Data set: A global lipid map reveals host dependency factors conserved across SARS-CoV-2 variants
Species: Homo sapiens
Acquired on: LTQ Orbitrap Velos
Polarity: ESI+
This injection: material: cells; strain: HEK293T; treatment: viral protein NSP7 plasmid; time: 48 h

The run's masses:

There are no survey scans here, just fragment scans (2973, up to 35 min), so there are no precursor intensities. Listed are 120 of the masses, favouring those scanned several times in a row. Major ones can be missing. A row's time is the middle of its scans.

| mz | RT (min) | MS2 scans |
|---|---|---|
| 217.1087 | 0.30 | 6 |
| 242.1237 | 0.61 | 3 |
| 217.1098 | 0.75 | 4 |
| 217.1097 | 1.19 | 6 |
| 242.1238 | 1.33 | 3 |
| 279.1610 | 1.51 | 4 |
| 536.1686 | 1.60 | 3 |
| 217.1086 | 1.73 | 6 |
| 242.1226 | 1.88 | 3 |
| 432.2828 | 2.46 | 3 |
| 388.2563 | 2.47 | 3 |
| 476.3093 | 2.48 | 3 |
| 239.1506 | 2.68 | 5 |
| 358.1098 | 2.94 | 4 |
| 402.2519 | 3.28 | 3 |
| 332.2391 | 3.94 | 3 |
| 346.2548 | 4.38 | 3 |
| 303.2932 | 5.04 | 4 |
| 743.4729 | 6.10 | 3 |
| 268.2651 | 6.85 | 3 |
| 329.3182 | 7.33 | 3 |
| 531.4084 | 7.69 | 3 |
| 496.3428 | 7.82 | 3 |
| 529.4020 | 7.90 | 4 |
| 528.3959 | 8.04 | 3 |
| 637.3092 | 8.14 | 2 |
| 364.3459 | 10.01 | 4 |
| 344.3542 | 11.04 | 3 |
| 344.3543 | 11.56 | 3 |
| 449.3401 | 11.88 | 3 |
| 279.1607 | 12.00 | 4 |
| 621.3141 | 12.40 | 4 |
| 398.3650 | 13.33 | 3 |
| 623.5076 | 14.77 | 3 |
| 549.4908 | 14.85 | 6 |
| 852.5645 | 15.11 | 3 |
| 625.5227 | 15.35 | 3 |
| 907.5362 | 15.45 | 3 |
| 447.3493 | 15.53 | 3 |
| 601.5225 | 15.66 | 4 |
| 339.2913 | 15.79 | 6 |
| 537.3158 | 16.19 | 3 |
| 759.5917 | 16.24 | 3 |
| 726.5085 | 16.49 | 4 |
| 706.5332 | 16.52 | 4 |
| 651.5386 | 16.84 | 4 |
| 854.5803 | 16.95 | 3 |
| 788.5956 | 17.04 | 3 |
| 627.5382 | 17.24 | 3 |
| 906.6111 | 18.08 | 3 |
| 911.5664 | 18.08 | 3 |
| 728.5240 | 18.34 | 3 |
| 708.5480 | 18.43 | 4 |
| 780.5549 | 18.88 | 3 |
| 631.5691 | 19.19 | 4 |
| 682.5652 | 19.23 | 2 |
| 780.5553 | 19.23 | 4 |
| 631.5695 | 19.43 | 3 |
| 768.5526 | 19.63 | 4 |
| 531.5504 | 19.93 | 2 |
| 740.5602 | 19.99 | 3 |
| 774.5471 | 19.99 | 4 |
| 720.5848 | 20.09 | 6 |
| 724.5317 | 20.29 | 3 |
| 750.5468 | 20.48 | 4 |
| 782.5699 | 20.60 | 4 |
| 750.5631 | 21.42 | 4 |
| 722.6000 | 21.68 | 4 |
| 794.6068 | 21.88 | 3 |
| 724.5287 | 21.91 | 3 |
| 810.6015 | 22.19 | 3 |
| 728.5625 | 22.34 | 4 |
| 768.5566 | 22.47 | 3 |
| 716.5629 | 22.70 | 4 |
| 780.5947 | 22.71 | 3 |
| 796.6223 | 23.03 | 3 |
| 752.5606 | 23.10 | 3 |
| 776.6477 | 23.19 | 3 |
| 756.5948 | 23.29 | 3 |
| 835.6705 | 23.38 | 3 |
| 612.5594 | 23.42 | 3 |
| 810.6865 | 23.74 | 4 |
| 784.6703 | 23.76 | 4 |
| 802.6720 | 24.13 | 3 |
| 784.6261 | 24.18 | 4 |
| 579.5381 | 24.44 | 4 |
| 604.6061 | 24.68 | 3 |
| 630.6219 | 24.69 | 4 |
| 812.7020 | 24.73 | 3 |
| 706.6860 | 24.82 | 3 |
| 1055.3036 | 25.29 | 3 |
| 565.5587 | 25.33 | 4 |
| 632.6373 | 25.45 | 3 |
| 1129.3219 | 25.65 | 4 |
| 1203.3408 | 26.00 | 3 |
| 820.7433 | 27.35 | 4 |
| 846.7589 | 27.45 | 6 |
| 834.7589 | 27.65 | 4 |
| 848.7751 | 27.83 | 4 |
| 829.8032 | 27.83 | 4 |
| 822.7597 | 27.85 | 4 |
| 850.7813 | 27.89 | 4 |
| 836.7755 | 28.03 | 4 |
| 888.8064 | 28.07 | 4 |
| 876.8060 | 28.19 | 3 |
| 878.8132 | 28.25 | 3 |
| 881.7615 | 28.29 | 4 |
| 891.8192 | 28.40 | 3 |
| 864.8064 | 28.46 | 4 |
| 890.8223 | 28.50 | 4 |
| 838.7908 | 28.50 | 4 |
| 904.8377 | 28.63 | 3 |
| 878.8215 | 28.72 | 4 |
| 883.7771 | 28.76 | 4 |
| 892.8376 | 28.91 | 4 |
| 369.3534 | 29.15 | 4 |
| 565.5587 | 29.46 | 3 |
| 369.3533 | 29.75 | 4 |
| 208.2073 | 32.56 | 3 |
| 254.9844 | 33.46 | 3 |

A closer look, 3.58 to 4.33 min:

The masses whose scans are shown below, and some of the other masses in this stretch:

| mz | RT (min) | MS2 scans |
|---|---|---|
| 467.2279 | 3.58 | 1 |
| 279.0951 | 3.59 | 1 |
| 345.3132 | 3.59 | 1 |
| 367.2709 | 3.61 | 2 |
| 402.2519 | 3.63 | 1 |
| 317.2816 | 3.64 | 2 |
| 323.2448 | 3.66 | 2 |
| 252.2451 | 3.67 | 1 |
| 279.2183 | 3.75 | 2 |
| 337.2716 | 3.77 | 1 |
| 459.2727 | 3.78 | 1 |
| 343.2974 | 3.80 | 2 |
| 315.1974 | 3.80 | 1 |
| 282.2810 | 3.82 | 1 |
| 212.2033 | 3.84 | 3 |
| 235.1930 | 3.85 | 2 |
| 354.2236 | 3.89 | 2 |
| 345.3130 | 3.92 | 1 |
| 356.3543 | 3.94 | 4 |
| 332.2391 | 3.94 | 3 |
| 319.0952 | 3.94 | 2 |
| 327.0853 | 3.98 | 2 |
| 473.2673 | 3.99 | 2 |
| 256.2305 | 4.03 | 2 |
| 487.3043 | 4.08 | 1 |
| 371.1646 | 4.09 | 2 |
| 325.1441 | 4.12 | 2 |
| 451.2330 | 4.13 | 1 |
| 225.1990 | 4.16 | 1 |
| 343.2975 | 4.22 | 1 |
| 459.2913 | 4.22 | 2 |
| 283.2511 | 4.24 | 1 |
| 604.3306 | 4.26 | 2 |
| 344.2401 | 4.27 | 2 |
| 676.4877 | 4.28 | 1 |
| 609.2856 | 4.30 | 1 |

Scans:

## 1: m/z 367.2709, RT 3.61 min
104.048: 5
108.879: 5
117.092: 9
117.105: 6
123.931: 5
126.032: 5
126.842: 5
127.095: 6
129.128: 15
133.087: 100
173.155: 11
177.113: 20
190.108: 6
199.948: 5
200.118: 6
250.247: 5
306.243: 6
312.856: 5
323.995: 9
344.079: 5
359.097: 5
Ion formula C18H39O7+; adduct and structure open. This ion alone may not settle the call.
Peak assignments: 117.092 C6H13O2+ | 129.128 C8H17O+ | 133.087 C6H13O3+ | 173.155 C10H21O2+ (C8H18O5 lost) | 177.113 C8H17O4+ (C10H22O3 lost)

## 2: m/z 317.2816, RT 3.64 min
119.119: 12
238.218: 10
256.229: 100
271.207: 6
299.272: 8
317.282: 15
C17H37N2O3+; most likely C17H36N2O3 as [M+H]+. No structure assigned.
Possible structures for C17H36N2O3 [M+H]+ (probability): O=C(CCCCCCCCCCCO)NCCCNCCO (in silico) 8% | CCCCCCCCCC(O)CC(=O)NCCCNCCO (in silico) 7% | other 85%
Peak assignments: 119.119 C5H15N2O+ (C12H22O2 lost) | 238.218 C15H28NO+ | 256.229 C15H30NO2+ (C2H7NO lost) | 299.272 C17H35N2O2+ (H2O lost) | 317.282 C17H37N2O3+ precursor

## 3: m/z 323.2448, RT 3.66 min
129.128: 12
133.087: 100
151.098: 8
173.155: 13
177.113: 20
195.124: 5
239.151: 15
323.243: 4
C16H35O6+; most likely C16H34O6 as [M+H]+. No structure assigned. Class: Organooxygen compounds.
Peak assignments: 129.128 C8H17O+ (C8H18O5 lost) | 133.087 C6H13O3+ (C10H22O3 lost) | 151.098 C6H15O4+ (C10H20O2 lost) | 173.155 C10H21O2+ (C6H14O4 lost) | 177.113 C8H17O4+ (C8H18O2 lost) | 195.124 C8H19O5+ (C8H16O lost) | 239.151 C10H23O6+ (C6H12 lost) | 323.243 C16H35O6+ precursor

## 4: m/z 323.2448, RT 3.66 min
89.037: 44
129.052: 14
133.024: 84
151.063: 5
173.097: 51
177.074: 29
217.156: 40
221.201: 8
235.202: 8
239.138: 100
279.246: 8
Ion formula C16H35O6+; adduct and structure open. This scan alone may not settle the call. Much of the strong signal is not assigned to this ion.

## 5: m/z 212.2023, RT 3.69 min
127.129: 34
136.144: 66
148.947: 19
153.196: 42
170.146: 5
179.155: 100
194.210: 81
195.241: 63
Best ion formula, uncertain: C13H26NO+. Much of the strong signal is not assigned to this ion.

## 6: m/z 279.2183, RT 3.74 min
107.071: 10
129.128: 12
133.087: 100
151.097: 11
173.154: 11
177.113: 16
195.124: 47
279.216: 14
C14H31O5+; most likely C14H30O5 as [M+H]+. No structure assigned. Class: Organooxygen compounds.
Possible structures for C14H30O5 [M+H]+ (probability): 2-[2-[2-(2-hexoxyethoxy)ethoxy]ethoxy]ethanol, CCCCCCOCCOCCOCCOCCO (in silico) 13% | 2-[2-[2-[2-(3-methylpentoxy)ethoxy]ethoxy]ethoxy]ethanol, CCC(C)CCOCCOCCOCCOCCO 6% | 2-[2-[2-[2-(4-methylpentoxy)ethoxy]ethoxy]ethoxy]ethanol, CC(C)CCCOCCOCCOCCOCCO 3% | other 78%
Peak assignments: 107.071 C4H11O3+ (C10H20O2 lost) | 129.128 C8H17O+ (C6H14O4 lost) | 133.087 C6H13O3+ (C8H18O2 lost) | 151.097 C6H15O4+ (C8H16O lost) | 173.154 C10H21O2+ (C4H10O3 lost) | 177.113 C8H17O4+ (C6H14O lost) | 195.124 C8H19O5+ (C6H12 lost) | 279.216 C14H31O5+ precursor

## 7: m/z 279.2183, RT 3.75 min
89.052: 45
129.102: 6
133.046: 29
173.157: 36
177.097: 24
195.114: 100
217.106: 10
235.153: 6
Ion formula C14H31O5+; adduct and structure open. This scan alone may not settle the call. Much of the strong signal is not assigned to this ion.

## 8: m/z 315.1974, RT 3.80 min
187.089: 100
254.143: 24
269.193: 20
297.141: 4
Ion formula C20H27O3+; adduct and structure open. This scan alone may not settle the call. Much of the strong signal is not assigned to this ion.

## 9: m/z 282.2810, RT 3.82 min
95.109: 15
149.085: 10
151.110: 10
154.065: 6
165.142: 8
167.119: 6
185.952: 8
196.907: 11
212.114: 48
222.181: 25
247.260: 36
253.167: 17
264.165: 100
Ion formula C18H36NO+; adduct and structure open. This scan alone may not settle the call. Much of the strong signal is not assigned to this ion.

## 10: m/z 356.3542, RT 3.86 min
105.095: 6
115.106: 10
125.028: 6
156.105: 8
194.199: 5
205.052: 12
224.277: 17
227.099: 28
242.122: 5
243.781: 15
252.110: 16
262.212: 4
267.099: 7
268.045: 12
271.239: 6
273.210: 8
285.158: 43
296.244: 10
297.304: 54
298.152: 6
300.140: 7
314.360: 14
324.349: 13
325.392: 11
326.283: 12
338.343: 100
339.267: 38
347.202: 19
C22H46NO2+; most likely C22H45NO2 as [M+H]+. No structure assigned. Much of the strong signal is not assigned to this ion.

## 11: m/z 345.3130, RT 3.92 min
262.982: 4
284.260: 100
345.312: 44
Best ion formula, uncertain: C19H41N2O3+.
Possible structures for C19H40N2O3 [M+H]+ (probability): C[N+](C)([O-])CCCNC(=O)CCCCCCCCCCCCCO (in silico) 13% | other 87%
Peak assignments: 284.260 C17H34NO2+ (C2H7NO lost) | 345.312 C19H41N2O3+ precursor

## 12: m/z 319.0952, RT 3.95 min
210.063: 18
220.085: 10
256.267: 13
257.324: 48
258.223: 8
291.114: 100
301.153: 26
Best ion formula, uncertain: C16H19N2OS2+. This scan alone may not settle the call. Much of the strong signal is not assigned to this ion.

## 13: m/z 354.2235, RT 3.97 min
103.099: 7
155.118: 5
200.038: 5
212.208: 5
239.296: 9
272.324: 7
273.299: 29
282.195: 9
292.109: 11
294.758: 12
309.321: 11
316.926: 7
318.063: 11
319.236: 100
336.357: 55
Best ion formula, uncertain: C26H28N+. This scan alone may not settle the call. Much of the strong signal is not assigned to this ion.

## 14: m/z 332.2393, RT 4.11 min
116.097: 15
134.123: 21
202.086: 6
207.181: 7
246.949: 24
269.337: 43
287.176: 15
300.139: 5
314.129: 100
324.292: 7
Best ion formula, uncertain: C24H30N+. This scan alone may not settle the call. Much of the strong signal is not assigned to this ion.

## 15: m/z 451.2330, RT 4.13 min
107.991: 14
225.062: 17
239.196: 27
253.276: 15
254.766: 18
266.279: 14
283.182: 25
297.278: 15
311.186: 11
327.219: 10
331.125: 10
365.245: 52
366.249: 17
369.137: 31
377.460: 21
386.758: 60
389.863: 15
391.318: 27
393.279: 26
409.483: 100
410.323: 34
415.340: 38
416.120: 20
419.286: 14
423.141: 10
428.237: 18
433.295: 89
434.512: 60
Best ion formula, uncertain: C22H36NaO8+. This ion alone may not settle the call. Much of the strong signal is not assigned to this ion.

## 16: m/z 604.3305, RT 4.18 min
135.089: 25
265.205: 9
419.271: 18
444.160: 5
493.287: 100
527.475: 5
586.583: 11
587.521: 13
Ion formula C36H46NO7+; adduct and structure open. Class: Benzene and substituted derivatives. This scan alone may not settle the call.
Peak assignments: 493.287 C30H39NO5+•

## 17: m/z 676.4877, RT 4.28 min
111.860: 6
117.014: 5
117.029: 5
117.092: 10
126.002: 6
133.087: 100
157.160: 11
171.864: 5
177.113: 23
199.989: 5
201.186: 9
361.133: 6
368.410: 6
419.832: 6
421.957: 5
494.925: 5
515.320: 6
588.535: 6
Small ions: 133.087 C6H13O3+, 117.092 C6H13O2+. Often a marker: 133.087 (polyethylene glycol unit); isomers are possible.

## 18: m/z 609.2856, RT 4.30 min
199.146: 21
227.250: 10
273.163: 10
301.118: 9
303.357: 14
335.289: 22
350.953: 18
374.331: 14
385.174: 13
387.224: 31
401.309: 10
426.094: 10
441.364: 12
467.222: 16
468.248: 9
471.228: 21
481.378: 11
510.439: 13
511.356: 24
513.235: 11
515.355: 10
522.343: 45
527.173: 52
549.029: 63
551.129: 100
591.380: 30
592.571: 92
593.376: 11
Ion formula C36H42NaO7+; adduct and structure open. This ion alone may not settle the call. Much of the strong signal is not assigned to this ion.

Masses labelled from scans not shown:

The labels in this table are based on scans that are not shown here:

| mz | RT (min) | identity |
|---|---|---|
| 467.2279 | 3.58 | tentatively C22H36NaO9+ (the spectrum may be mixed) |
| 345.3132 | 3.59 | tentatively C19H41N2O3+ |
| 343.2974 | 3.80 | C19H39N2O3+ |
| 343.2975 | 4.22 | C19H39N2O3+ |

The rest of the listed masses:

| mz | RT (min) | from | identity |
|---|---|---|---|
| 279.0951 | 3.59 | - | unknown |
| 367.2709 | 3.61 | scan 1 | probably C18H39O7+ |
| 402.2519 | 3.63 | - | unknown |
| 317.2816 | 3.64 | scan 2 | probably C17H36N2O3 [M+H]+ |
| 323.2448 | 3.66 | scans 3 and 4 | probably C16H34O6 [M+H]+ |
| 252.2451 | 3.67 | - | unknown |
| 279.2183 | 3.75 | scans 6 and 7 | probably C14H30O5 [M+H]+ |
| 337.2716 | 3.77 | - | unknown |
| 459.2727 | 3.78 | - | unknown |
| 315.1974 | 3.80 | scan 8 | probably C20H27O3+ (the spectrum may be mixed) |
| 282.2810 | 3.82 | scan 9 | probably C18H36NO+ (the spectrum may be mixed) |
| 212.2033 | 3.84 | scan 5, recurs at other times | tentatively C13H26NO+ (the spectrum may be mixed) (perhaps background, or a peak's tail) |
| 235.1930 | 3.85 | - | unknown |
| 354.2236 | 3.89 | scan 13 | tentatively C26H28N+ (the spectrum may be mixed) |
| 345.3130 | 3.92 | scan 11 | tentatively C19H41N2O3+ |
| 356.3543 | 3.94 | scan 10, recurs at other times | probably C22H45NO2 [M+H]+ (the spectrum may be mixed) (perhaps background, or a peak's tail) |
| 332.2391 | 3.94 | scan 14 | tentatively C24H30N+ (the spectrum may be mixed) |
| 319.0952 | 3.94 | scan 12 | tentatively C16H19N2OS2+ (the spectrum may be mixed) |
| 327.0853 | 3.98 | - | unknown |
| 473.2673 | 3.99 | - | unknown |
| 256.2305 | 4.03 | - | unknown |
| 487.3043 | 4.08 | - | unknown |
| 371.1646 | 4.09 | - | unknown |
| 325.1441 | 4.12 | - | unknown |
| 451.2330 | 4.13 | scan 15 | tentatively C22H36NaO8+ (the spectrum may be mixed) |
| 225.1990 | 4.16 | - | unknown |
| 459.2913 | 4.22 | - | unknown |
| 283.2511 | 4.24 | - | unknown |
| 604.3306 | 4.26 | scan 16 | probably C36H46NO7+ |
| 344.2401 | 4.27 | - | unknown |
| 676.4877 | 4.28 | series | probably a PEG-type polymer or detergent, in a series with steps of C2H4O |
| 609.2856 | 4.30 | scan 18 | probably C36H42NaO7+ (the spectrum may be mixed) |